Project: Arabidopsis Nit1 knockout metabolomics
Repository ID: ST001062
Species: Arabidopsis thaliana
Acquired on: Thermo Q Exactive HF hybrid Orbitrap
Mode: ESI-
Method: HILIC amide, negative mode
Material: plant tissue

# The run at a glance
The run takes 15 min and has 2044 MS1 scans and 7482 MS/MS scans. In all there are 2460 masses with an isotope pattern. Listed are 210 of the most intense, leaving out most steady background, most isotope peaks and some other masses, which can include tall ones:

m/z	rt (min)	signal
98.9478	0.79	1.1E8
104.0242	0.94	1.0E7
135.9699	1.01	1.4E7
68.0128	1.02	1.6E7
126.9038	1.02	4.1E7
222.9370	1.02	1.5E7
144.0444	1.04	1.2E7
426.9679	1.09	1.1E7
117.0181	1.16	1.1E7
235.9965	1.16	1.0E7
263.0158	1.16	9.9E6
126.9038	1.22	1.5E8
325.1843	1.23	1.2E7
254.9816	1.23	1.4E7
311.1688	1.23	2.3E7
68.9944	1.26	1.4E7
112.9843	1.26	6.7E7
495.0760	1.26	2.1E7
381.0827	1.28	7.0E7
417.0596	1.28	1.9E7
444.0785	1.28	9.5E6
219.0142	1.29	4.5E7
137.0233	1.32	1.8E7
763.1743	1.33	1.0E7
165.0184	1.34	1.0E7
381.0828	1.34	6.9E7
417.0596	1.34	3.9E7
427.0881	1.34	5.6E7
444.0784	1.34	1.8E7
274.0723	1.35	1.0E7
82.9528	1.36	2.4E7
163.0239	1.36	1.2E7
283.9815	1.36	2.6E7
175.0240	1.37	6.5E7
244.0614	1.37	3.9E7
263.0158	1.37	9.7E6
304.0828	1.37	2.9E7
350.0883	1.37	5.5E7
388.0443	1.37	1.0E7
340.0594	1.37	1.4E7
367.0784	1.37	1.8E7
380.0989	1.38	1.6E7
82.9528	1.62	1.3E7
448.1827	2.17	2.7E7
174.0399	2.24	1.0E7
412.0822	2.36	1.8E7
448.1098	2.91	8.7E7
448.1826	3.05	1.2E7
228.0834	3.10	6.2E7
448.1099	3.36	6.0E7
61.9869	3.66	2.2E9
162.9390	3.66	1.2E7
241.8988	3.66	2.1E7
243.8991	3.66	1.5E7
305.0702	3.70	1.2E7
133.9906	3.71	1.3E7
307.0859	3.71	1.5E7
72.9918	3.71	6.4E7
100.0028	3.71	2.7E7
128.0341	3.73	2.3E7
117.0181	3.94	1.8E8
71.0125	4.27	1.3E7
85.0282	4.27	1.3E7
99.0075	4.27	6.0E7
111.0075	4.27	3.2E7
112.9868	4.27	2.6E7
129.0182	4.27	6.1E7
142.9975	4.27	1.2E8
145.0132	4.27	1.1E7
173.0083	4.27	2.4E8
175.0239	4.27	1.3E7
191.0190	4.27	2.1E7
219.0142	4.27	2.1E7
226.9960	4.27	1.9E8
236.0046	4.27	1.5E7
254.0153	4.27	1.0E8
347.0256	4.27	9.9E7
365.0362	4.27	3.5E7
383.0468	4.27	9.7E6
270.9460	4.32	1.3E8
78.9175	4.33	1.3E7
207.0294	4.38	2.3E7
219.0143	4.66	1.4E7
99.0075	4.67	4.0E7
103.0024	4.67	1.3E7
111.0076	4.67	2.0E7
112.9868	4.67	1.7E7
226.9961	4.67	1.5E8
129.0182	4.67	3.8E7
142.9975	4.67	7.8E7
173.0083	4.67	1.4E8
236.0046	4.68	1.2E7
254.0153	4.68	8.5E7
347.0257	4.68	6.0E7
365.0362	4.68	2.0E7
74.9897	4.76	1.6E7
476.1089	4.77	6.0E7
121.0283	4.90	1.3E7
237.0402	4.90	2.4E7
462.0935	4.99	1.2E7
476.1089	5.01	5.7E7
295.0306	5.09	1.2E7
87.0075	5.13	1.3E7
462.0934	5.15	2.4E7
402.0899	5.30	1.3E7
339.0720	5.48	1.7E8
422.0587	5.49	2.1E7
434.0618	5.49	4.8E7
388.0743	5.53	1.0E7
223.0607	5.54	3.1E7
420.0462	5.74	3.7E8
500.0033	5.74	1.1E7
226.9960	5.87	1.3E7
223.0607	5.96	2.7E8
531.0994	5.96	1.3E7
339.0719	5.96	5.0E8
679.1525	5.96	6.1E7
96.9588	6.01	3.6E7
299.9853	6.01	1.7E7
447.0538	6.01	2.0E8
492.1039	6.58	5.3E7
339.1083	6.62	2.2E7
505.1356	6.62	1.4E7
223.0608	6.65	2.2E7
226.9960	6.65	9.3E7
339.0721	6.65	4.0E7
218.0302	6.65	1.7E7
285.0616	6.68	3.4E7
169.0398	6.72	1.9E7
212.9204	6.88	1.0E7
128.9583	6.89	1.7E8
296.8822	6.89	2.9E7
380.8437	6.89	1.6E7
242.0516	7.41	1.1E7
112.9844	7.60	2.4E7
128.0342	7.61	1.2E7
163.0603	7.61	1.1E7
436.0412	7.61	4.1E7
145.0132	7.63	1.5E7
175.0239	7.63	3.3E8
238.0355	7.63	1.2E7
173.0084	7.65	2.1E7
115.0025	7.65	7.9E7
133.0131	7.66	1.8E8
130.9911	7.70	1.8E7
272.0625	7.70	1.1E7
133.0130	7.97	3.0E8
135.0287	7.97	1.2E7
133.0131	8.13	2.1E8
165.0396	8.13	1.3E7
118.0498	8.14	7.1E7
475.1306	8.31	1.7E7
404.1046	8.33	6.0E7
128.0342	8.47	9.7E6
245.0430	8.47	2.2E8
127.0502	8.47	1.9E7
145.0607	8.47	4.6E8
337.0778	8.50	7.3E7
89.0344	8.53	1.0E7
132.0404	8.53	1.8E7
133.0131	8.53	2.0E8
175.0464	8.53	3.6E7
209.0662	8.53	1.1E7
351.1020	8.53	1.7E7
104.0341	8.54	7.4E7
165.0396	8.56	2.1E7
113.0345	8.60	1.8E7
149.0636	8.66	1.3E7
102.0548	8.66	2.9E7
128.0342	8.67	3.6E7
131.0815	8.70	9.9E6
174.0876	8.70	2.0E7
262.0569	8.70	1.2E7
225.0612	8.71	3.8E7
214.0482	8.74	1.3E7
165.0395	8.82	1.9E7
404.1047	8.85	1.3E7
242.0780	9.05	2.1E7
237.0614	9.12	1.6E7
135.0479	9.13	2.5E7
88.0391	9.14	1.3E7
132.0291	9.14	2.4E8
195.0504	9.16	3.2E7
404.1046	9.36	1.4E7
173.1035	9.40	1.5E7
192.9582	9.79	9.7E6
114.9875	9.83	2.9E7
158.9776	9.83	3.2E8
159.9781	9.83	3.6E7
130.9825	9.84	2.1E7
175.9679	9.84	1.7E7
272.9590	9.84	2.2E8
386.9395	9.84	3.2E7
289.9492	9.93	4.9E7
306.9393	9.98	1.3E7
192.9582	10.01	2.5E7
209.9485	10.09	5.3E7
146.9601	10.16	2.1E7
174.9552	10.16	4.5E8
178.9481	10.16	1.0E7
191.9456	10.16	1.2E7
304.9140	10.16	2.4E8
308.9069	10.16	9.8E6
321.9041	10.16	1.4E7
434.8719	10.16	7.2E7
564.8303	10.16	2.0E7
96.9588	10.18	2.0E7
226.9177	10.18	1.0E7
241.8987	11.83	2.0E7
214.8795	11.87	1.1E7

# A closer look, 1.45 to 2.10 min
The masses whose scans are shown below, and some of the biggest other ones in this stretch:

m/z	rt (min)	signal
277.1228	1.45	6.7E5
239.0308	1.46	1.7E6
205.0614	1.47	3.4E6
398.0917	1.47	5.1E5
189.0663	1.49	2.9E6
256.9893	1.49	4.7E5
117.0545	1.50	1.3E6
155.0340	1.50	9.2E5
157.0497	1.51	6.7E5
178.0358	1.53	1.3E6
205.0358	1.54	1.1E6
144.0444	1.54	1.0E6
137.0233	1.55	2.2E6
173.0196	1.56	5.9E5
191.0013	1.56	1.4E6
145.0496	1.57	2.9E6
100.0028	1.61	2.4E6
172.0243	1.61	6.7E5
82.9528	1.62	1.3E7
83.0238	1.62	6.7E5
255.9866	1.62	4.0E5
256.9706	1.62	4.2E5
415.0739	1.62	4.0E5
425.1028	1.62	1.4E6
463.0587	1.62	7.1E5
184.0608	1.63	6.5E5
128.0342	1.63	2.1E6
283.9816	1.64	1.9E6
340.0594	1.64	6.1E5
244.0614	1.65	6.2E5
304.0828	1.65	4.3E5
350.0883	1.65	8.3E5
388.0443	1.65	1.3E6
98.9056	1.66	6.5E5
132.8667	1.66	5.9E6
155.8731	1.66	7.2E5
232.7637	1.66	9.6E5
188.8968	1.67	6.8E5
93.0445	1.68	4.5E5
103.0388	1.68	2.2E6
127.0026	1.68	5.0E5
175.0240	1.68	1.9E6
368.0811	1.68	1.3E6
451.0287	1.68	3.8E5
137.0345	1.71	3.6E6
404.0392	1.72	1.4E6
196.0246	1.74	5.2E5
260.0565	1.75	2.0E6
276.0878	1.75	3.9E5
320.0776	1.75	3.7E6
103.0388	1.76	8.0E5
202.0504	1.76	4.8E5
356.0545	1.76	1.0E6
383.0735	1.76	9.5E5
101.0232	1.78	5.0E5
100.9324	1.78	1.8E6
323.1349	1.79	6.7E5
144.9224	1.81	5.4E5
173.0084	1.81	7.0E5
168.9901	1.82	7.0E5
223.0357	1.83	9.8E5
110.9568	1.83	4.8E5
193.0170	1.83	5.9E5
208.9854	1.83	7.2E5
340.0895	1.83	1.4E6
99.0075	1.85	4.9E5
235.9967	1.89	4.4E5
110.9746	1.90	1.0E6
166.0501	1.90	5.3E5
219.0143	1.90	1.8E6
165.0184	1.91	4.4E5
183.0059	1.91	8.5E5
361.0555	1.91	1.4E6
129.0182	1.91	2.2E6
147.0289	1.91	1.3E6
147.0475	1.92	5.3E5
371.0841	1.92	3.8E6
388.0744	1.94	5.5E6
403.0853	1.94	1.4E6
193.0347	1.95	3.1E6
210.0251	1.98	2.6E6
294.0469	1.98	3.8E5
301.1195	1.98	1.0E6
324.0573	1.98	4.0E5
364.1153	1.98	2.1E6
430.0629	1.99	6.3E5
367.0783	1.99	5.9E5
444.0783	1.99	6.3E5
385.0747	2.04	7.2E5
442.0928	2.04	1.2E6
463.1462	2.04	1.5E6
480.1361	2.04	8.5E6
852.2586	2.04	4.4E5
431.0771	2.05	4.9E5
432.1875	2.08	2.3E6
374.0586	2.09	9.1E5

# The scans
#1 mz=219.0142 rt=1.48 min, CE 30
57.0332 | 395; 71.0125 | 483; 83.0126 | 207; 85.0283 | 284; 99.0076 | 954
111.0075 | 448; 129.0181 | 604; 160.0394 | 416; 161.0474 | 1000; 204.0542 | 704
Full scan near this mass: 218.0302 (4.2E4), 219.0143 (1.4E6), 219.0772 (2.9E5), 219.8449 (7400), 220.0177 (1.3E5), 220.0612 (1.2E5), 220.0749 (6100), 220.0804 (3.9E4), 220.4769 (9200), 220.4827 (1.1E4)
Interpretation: Fragments: 129.0181 C5H5O4-, 99.0076 C4H3O3-, 71.0125 C3H3O2-. The ion is C7H7O8-.

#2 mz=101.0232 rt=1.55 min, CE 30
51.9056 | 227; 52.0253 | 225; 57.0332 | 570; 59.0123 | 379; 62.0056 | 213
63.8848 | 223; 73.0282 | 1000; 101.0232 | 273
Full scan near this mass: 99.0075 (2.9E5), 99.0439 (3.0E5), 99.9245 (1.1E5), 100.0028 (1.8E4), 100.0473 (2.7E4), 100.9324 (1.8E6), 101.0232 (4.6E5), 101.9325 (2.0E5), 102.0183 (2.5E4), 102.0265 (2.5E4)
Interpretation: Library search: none. No confident formula. Mass differences fit CO to 73.0282, C2H2O to 59.0123, CO2 to 57.0332. Small ions: 73.0282 C3H5O2-, 59.0123 C2H3O2-, 57.0332 C3H5O-. The spectrum may be mixed.

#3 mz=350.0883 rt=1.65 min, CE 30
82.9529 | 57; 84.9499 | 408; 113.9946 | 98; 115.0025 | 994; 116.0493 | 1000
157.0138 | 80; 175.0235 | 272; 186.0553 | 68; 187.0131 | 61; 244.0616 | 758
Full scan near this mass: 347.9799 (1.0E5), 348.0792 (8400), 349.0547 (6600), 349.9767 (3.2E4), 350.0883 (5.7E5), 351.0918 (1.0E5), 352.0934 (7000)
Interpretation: Assigned ions: 116.0493 C8H6N-, 115.0025 C4H3O4-. Tentative composition C16H16NO8-.

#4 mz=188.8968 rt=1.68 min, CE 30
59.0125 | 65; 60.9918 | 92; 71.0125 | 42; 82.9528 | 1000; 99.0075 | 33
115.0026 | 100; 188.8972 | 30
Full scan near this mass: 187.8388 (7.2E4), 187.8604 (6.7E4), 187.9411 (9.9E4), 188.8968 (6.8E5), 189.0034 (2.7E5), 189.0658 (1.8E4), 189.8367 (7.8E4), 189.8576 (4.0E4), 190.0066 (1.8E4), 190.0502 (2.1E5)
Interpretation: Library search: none. No confident formula.

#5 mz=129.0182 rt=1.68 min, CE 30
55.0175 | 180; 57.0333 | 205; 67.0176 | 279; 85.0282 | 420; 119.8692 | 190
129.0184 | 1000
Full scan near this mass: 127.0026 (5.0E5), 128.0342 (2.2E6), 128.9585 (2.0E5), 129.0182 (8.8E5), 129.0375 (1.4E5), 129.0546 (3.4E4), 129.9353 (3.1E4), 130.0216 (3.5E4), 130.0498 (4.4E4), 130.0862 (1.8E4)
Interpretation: The ion is C5H5O4-. This scan alone may not settle the call.

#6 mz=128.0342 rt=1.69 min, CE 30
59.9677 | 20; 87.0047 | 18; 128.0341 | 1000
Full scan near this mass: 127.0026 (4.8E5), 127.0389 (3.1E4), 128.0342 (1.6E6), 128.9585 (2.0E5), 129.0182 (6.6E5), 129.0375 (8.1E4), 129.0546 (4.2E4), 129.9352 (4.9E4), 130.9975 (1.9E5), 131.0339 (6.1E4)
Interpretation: Tentative composition C5H6NO3-. This scan alone may not settle the call.

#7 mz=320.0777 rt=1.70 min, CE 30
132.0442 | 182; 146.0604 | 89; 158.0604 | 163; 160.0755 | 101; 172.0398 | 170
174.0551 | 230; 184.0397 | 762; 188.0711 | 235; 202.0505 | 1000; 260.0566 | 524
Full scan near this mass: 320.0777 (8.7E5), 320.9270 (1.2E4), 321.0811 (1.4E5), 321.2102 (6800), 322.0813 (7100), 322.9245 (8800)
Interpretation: Tentative composition C15H14NO7-.

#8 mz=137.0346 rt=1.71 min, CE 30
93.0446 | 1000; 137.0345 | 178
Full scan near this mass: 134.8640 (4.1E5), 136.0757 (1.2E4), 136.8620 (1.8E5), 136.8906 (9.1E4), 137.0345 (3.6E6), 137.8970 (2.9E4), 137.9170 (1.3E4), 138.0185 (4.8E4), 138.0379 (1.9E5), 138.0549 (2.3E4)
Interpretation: C6H5N2O2-; most likely C6H6N2O2 as [M-H]-. No structure assigned. This scan alone may not settle the call.
Candidates for C6H6N2O2 [M-H]-, with the chance of each: 6-aminonicotinic acid, Nc1ccc(C(=O)O)cn1 (0.10); 2-aminonicotinic acid, Nc1ncccc1C(=O)O (0.04); 5-methylidene-4H-pyridazine-6-carboxylic acid, C=C1CC=NN=C1C(=O)O (0.03); Urocanic acid, O=C(O)C=Cc1cnc[nH]1 (0.03); 4-aminonicotinic acid, Nc1ccncc1C(=O)O (0.03); none of these (0.77)

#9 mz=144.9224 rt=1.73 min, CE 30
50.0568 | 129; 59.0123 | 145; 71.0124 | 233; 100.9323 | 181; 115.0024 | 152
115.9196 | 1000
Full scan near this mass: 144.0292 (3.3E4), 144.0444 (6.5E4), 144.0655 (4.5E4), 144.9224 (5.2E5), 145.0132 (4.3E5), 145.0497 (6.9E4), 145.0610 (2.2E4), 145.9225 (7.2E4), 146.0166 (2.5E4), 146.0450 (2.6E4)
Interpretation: Likely inorganic or metal-containing ion. The spectrum may be mixed.

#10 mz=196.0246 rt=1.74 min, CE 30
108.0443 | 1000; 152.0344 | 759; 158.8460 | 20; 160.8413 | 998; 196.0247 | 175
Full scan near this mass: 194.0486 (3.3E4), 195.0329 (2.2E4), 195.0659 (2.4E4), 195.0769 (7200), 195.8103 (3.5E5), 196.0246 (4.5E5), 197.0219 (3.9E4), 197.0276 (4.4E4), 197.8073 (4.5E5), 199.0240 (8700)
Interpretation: Fragments: 152.0344 C7H6NO3-, 108.0443 C6H6NO-. C8H6NO5-; most likely C8H7NO5 as [M-H]-. No structure assigned.
Candidates for C8H7NO5 [M-H]-, with the chance of each: Ichiba acid, Cc1ncc(C(=O)O)c(C(=O)O)c1O (0.38); 2-amino-5-hydroxybenzene-1,3-dicarboxylic acid, Nc1c(C(=O)O)cc(O)cc1C(=O)O (0.13); 5-amino-2-hydroxybenzene-1,3-dicarboxylic acid, Nc1cc(C(=O)O)c(O)c(C(=O)O)c1 (0.05); 2-amino-5-hydroxyterephthalic acid, Nc1cc(C(=O)O)c(O)cc1C(=O)O (0.03); none of these (0.41)

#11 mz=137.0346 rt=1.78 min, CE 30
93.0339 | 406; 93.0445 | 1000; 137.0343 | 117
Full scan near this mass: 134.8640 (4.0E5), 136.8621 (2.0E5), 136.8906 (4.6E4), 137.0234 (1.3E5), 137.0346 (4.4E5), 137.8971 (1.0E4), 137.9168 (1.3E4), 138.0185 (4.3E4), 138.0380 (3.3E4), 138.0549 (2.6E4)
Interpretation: C6H5N2O2-; most likely C6H6N2O2 as [M-H]-. No structure assigned.
Candidates for C6H6N2O2 [M-H]-, with the chance of each: 2-aminonicotinic acid, Nc1ncccc1C(=O)O (0.14); Urocanic acid, O=C(O)C=Cc1cnc[nH]1 (0.08); 4-aminonicotinic acid, Nc1ccncc1C(=O)O (0.06); 6-aminonicotinic acid, Nc1ccc(C(=O)O)cn1 (0.05); 3-Aminopicolinic acid, Nc1cccnc1C(=O)O (0.05); none of these (0.62)

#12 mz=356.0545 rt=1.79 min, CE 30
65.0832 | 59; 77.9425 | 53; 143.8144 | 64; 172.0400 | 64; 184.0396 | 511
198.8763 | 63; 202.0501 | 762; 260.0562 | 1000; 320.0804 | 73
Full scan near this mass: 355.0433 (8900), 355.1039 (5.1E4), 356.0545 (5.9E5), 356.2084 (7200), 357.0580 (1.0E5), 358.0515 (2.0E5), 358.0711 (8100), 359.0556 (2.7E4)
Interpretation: Comes out with scan 7, and the two masses fit one molecule, C15H15NO7, as [M-H]- there and [M+Cl]- here. The ion is then C15H15ClNO7-.

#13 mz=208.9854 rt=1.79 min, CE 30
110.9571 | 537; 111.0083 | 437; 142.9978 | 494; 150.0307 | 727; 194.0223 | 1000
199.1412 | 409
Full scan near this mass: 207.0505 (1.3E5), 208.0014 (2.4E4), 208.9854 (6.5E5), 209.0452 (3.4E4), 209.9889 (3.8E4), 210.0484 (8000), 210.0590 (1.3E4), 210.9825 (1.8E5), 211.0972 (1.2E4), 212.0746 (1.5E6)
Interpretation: The ion is C6H6ClO6-. This scan alone may not settle the call. Some main peaks are unassigned, so the spectrum may be mixed.

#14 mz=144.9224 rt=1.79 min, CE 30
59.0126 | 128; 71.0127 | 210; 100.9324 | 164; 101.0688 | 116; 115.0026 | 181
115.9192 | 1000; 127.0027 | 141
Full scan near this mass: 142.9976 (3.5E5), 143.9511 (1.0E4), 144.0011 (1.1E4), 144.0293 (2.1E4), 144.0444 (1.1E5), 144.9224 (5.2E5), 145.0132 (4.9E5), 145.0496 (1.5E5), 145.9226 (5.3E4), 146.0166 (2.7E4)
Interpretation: Likely inorganic or metal-containing ion. The spectrum may be mixed.

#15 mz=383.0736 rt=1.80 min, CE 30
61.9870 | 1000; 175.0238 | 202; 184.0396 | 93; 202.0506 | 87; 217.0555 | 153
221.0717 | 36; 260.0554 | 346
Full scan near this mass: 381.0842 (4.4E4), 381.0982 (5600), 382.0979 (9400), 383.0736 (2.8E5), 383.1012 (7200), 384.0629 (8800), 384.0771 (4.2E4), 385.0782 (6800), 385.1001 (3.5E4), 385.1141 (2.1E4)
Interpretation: Elutes with scan 7, and together they fit one molecule, C15H15NO7, as [M-H]- there and [M+NO3]- here. Going by this scan only: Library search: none. Ranked ion formulas (unconfirmed): C15H15N2O10- 0.71; C16H19N2O5S2- 0.28. Under C15H15N2O10-: fragments: 260.0554 C13H10NO5-, 175.0238 C6H7O6-.

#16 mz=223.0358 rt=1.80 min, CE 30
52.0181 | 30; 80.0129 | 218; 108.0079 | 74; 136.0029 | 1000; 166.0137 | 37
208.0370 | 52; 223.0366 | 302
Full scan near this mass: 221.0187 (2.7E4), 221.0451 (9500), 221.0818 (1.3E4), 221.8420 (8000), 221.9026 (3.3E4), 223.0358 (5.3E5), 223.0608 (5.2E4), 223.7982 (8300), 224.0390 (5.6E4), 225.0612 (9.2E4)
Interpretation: Tentative composition C9H7N2O5-.

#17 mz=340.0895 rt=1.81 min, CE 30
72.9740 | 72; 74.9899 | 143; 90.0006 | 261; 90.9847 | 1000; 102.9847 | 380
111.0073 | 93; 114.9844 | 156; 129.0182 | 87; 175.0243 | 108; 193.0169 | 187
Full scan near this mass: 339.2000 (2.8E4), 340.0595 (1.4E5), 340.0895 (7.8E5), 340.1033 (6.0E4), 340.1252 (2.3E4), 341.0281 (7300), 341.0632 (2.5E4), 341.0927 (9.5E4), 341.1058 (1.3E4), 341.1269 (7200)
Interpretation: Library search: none. Ranked ion formulas (unconfirmed): C12H22NO6S2- 0.79. If right, neutral C12H23NO6S2, [M-H]-. Under C12H22NO6S2-: assigned ions: 102.9847 C3H3O2S-, 90.9847 C2H3O2S-, 90.0006 C2H4NOS-.

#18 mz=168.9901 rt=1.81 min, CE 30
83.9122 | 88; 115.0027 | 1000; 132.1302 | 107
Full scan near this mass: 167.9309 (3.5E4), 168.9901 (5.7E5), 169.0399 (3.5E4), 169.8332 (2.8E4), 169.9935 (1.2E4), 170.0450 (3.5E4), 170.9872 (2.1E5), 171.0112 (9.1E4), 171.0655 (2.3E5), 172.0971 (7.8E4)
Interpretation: Tentative composition C4H6ClO5-. Another ion of the same compound would help confirm this.

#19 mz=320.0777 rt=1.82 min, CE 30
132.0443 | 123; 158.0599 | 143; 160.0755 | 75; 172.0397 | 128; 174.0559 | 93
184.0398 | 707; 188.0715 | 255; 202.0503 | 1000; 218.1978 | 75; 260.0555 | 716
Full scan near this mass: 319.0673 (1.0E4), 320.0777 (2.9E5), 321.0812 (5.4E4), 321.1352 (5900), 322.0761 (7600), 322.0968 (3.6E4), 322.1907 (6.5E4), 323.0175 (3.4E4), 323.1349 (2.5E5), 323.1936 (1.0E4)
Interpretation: Assigned product ions: 260.0555 C13H10NO5-, 202.0503 C11H8NO3-, 184.0398 C11H6NO2-, 158.0599 C10H8NO-. Tentative composition C15H14NO7-.

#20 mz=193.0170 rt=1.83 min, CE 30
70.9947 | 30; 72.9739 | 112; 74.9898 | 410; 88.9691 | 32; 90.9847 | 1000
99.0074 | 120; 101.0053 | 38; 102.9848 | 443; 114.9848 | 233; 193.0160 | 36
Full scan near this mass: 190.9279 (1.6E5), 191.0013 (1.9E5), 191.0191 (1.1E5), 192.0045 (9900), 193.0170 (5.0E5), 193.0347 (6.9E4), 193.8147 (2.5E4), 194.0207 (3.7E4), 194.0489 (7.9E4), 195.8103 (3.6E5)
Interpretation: Assigned product ions: 114.9848 C4H3O2S-, 102.9848 C3H3O2S-, 99.0074 C4H3O3-, 90.9847 C2H3O2S-, 74.9898 C2H3OS-, 72.9739 C2HOS-. Tentative composition C6H9O5S-.

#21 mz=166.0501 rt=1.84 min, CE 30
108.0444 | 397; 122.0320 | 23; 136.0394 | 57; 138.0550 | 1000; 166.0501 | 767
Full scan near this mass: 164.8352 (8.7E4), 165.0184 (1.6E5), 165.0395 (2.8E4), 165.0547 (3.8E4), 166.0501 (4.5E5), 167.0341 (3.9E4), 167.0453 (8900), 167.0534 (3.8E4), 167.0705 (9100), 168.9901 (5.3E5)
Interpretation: Fragment formulas: 138.0550 C7H8NO2-, 136.0394 C7H6NO2-, 108.0444 C6H6NO-. [M-H]- of C8H9NO3; best candidate, uncertain: Pyridoxal, Cc1ncc(CO)c(C=O)c1O.
Candidates for C8H9NO3 [M-H]-, with the chance of each: Pyridoxal, Cc1ncc(CO)c(C=O)c1O (0.68); 6-methyl-1,3-dihydrofuro[3,4-c]pyridine-3,7-diol, Cc1ncc2c(c1O)COC2O (0.07); 3-hydroxy-5-(hydroxymethyl)-4-methylpyridine-2-carbaldehyde, Cc1c(CO)cnc(C=O)c1O (0.04); none of these (0.21)

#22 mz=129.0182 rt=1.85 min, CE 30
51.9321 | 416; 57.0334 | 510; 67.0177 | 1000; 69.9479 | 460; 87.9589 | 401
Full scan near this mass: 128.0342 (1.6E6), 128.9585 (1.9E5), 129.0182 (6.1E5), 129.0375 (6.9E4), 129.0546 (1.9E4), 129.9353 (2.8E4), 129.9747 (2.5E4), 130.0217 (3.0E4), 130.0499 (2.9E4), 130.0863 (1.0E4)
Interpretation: The ion is C5H5O4-. This scan alone may not settle the call.

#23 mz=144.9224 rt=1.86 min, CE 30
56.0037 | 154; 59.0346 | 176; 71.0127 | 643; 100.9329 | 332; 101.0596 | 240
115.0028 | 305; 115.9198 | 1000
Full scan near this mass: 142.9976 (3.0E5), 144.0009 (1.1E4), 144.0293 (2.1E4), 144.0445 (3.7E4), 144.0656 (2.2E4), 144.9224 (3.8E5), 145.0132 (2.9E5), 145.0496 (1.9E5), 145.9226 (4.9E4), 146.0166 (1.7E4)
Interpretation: Likely inorganic or metal-containing ion. The spectrum may be mixed.

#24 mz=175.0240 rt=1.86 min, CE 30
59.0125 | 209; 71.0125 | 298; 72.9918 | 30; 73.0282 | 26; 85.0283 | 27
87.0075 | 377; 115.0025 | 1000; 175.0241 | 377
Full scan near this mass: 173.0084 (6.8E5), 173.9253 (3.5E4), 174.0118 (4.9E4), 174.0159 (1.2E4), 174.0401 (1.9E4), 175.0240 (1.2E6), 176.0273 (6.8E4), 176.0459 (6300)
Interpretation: Assigned ions: 115.0025 C4H3O4-, 87.0075 C3H3O3-, 71.0125 C3H3O2-. [M-H]-, C6H8O6, O=C1OC(C(O)CO)C(O)=C1O, Ascorbic acid [level 2] Ambiguous: OCC(O)c1oc(O)c(O)c1O fits too.

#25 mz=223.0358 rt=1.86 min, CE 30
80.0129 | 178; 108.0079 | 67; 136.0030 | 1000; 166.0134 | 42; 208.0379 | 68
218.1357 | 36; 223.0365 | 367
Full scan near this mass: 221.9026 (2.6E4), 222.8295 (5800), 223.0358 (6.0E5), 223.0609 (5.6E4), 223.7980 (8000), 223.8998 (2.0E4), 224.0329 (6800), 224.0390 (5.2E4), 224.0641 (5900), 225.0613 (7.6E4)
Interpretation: Assigned ions: 166.0134 C7H4NO4-, 80.0129 C4H2NO-. Tentative composition C9H7N2O5-.

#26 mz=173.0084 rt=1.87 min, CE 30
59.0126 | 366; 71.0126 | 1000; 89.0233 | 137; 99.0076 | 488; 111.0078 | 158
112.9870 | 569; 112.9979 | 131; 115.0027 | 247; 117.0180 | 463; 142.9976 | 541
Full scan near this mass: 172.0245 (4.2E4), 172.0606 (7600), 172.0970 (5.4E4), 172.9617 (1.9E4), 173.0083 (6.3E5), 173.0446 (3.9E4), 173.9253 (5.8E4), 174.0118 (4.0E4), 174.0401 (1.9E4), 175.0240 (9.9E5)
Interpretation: [M-H]- of C6H6O6. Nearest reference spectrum Dehydroascorbic acid, O=C1OC(C(O)CO)C(=O)C1=O; the fit is partial, so an isomer is as likely.

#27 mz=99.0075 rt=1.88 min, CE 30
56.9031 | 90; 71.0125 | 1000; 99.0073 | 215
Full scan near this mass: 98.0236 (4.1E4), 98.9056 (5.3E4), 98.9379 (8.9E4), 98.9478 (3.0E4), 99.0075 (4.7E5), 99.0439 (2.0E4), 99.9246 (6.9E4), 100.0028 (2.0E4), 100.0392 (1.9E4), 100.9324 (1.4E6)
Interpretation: Tentative composition C4H3O3-.

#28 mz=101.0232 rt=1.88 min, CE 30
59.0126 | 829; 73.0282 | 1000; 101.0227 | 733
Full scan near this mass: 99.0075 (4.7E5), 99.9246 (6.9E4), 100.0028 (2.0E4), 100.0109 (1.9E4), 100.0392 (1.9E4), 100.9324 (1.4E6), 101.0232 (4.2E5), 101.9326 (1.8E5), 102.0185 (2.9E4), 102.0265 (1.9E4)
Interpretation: The ion is C4H5O3-.

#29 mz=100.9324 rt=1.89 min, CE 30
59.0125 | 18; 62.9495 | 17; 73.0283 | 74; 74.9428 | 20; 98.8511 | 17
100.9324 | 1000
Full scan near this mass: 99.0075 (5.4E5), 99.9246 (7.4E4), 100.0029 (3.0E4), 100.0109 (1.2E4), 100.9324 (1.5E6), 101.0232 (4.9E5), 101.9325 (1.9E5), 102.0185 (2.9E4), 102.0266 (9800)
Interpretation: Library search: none. No confident formula.

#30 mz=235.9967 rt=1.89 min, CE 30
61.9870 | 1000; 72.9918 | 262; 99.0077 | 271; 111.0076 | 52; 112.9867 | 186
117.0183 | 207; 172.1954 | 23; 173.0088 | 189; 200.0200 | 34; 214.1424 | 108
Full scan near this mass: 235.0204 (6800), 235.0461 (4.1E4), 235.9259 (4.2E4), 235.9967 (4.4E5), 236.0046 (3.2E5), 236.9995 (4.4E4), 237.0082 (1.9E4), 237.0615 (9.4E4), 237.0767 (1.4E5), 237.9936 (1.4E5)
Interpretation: Tentative composition C7H7ClNO6-.

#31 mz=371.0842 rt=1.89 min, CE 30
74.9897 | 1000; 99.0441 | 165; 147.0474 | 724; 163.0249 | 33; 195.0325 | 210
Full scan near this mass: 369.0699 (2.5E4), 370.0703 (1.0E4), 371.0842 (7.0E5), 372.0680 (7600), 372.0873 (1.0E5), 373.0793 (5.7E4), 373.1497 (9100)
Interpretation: Assigned ions: 195.0325 C6H11O5S-, 147.0474 C6H11O2S-, 99.0441 C5H7O2-, 74.9897 C2H3OS-. Tentative composition C13H23O8S2-.

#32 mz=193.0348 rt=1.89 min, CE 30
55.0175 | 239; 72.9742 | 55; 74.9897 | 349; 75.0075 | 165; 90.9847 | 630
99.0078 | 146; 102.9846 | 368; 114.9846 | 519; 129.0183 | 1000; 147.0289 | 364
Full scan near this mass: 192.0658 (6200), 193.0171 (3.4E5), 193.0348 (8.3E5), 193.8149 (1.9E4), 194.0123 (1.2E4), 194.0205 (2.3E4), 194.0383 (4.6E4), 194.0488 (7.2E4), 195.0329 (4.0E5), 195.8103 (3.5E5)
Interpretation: Fragments: 147.0289 C5H7O5-, 129.0183 C5H5O4-, 55.0175 C3H3O-. The ion is C6H9O7-.

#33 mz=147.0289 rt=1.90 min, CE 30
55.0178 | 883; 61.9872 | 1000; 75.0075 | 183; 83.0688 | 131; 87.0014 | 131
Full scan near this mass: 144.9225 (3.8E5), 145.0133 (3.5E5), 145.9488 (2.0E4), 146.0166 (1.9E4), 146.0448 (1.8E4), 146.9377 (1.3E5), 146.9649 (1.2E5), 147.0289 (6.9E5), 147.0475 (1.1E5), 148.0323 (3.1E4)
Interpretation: Fragments: 75.0075 C2H3O3-, 55.0178 C3H3O-. Tentative composition C5H7O5-. Some main peaks are unassigned, so the spectrum may be mixed.

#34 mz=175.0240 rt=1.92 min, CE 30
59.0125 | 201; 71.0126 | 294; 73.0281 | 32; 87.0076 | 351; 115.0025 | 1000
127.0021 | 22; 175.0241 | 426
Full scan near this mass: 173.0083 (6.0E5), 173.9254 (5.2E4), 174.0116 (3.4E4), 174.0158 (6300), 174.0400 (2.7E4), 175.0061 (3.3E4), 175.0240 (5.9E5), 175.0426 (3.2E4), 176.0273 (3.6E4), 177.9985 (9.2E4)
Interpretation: [M-H]-, C6H8O6, O=C1OC(C(O)CO)C(O)=C1O, Ascorbic acid [level 2] Alternative with the same formula: OCC(O)c1oc(O)c(O)c1O.

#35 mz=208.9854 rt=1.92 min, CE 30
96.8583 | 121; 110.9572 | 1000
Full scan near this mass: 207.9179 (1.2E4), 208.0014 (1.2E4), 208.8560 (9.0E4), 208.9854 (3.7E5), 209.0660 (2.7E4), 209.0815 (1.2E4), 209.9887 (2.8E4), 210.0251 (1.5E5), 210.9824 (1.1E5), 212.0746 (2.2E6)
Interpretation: The ion is C6H6ClO6-. This scan alone may not settle the call.

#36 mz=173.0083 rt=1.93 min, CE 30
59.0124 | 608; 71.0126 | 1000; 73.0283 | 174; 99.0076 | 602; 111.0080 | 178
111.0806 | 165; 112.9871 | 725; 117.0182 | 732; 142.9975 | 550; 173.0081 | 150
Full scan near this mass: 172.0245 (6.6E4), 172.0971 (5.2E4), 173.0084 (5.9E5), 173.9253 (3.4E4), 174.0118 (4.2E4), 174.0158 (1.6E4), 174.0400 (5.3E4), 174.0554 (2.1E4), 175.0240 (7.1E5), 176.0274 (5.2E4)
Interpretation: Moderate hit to Dehydroascorbic acid, O=C1OC(C(O)CO)C(=O)C1=O; C6H6O6 as [M-H]-. The formula is firmer than the structure.

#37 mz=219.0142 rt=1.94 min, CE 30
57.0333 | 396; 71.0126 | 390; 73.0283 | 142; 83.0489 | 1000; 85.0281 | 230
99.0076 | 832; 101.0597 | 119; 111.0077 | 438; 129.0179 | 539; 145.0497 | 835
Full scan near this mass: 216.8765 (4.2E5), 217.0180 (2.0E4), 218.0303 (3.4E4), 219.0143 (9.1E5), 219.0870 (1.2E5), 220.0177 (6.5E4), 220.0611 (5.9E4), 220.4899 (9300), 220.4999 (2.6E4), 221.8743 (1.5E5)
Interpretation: Assigned ions: 129.0179 C5H5O4-, 111.0077 C5H3O3-, 99.0076 C4H3O3-, 57.0333 C3H5O-. Tentative composition C7H7O8-.

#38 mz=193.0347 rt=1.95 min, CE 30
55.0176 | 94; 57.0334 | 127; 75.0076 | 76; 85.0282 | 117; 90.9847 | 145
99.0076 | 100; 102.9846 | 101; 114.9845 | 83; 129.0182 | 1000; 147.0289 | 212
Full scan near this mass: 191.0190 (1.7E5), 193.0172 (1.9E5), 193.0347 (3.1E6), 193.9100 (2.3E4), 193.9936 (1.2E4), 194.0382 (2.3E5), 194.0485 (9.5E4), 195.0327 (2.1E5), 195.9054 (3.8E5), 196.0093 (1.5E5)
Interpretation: Fragments: 147.0289 C5H7O5-, 129.0182 C5H5O4-, 99.0076 C4H3O3-, 85.0282 C4H5O2-, 57.0334 C3H5O-, 55.0176 C3H3O-. The ion is C6H9O7-.

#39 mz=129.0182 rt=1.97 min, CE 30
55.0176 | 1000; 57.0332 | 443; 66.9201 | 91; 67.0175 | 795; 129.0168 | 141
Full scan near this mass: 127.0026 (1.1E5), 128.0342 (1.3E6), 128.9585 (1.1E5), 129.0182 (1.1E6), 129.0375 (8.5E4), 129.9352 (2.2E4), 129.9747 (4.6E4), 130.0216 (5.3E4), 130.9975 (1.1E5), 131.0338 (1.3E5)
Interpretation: Assigned product ions: 67.0175 C4H3O-, 57.0332 C3H5O-, 55.0176 C3H3O-. The ion is C5H5O4-.

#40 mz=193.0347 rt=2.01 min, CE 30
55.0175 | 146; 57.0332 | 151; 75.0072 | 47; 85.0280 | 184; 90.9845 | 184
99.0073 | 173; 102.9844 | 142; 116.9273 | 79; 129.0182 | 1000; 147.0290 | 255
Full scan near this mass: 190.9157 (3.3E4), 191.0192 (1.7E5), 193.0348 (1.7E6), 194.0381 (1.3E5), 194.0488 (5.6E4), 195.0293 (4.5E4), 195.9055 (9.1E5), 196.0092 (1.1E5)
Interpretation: Assigned product ions: 147.0290 C5H7O5-, 129.0182 C5H5O4-, 99.0073 C4H3O3-, 85.0280 C4H5O2-, 57.0332 C3H5O-, 55.0175 C3H3O-. The ion is C6H9O7-.

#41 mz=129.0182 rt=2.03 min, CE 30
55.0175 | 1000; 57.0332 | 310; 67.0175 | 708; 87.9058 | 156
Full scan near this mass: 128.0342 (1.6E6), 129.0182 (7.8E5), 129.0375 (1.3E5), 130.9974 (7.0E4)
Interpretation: The ion is C5H5O4-. This scan alone may not settle the call.

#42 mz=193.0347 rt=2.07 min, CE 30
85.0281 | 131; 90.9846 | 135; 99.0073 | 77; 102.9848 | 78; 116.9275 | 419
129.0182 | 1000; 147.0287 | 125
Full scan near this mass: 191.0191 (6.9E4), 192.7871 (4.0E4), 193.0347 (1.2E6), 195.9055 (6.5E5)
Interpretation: Assigned product ions: 147.0287 C5H7O5-, 129.0182 C5H5O4-, 99.0073 C4H3O3-, 85.0281 C4H5O2-. The ion is C6H9O7-.

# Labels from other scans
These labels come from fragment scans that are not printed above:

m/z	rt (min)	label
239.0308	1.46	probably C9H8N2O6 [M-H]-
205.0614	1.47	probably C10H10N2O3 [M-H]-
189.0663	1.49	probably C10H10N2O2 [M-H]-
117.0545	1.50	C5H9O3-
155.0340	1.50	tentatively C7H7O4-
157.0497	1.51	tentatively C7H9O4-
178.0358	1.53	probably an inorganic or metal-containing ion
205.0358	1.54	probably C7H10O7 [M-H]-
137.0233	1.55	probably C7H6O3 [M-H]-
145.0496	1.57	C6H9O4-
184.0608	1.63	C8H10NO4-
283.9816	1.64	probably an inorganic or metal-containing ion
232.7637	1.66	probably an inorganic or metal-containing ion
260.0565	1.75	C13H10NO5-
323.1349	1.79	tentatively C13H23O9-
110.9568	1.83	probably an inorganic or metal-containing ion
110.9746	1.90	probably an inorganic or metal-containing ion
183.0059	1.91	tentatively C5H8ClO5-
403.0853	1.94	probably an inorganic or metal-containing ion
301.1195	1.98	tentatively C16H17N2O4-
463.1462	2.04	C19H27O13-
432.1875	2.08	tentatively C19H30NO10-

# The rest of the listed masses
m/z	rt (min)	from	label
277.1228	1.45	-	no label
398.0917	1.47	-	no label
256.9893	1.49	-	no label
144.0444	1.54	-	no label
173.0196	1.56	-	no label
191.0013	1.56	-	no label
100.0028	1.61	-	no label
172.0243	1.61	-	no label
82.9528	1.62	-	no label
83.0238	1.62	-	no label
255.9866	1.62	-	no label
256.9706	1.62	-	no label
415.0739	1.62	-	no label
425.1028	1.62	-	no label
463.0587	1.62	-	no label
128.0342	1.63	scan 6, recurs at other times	tentatively C5H6NO3- (perhaps background, or a peak's tail)
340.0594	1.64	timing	probably [M+Cl]- of the molecule that gives 350.0883 (tentatively C15H15NO6)
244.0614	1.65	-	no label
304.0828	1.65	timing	probably [M-H]- of the molecule that gives 350.0883 (tentatively C15H15NO6)
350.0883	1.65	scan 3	tentatively C16H16NO8-, which with 304.0828 and 340.0594 fits [M+HCOO]- of C15H15NO6
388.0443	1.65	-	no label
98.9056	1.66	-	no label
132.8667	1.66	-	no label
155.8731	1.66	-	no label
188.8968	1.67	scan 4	no label
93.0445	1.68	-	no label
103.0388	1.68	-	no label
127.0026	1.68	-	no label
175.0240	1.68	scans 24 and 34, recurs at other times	putatively Ascorbic acid or an isomer, C6H8O6 [M-H]- (perhaps background, or a peak's tail)
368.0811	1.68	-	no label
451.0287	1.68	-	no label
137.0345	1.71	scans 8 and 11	probably C6H6N2O2 [M-H]-
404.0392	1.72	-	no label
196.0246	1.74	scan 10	probably C8H7NO5 [M-H]-
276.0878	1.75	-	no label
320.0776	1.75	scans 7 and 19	tentatively C15H14NO7-, which with 356.0545, 383.0735 and 202.0504 fits [M-H]- of C15H15NO7
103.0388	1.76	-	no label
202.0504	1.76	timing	probably an in-source fragment of the molecule that gives 320.0776 (tentatively C15H15NO7)
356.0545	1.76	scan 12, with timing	probably [M+Cl]- of the molecule that gives 320.0776 (tentatively C15H15NO7)
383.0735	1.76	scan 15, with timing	probably [M+NO3]- of the molecule that gives 320.0776 (tentatively C15H15NO7)
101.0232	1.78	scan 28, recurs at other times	C4H5O3- (perhaps background, or a peak's tail)
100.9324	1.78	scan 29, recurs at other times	no label (perhaps background, or a peak's tail)
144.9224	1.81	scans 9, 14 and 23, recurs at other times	probably an inorganic or metal-containing ion (perhaps background, or a peak's tail)
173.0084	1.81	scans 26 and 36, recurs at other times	tentatively Dehydroascorbic acid or an isomer, C6H6O6 [M-H]- (perhaps background, or a peak's tail)
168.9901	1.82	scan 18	tentatively C4H6ClO5-
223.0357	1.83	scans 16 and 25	tentatively C9H7N2O5-
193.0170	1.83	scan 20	tentatively C6H9O5S-
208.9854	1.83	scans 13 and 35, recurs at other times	probably C6H6ClO6- (the spectrum may be mixed) (perhaps background, or a peak's tail)
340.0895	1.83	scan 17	no label
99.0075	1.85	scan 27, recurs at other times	tentatively C4H3O3- (perhaps background, or a peak's tail)
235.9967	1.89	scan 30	tentatively C7H7ClNO6-
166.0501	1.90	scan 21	tentatively Pyridoxal, C8H9NO3 [M-H]-
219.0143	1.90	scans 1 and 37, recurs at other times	C7H7O8- (perhaps background, or a peak's tail)
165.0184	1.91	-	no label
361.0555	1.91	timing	probably [M+Cl]- of the molecule that gives 371.0841 (tentatively C12H22O6S2)
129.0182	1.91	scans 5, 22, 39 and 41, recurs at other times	probably C5H5O4- (perhaps background, or a peak's tail)
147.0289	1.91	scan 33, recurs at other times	tentatively C5H7O5- (the spectrum may be mixed) (perhaps background, or a peak's tail)
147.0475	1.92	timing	probably an in-source fragment of the molecule that gives 371.0841 (tentatively C12H22O6S2)
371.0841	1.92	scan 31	tentatively C13H23O8S2-, which with 361.0555, 388.0744 and 147.0475 fits [M+HCOO]- of C12H22O6S2
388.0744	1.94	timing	probably [M+NO3]- of the molecule that gives 371.0841 (tentatively C12H22O6S2)
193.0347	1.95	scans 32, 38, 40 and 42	C6H9O7-
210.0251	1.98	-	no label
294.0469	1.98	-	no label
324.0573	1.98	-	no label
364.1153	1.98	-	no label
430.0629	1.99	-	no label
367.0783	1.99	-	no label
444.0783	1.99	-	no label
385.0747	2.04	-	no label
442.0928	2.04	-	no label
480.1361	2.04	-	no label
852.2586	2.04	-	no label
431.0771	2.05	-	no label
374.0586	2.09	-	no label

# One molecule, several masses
- At 1.65 min, 3 masses probably come from one molecule, C15H15NO6: 350.0883 [M+HCOO]-, 304.0828 [M-H]- and 340.0594 [M+Cl]-.
- At 1.75 min, 4 masses probably come from one molecule, C15H15NO7: 320.0776 [M-H]-, 356.0545 [M+Cl]-, 383.0735 [M+NO3]- and 202.0504 fragment.
- At 1.92 min, 4 masses probably come from one molecule, C12H22O6S2: 371.0841 [M+HCOO]-, 361.0555 [M+Cl]-, 388.0744 [M+NO3]- and 147.0475 fragment.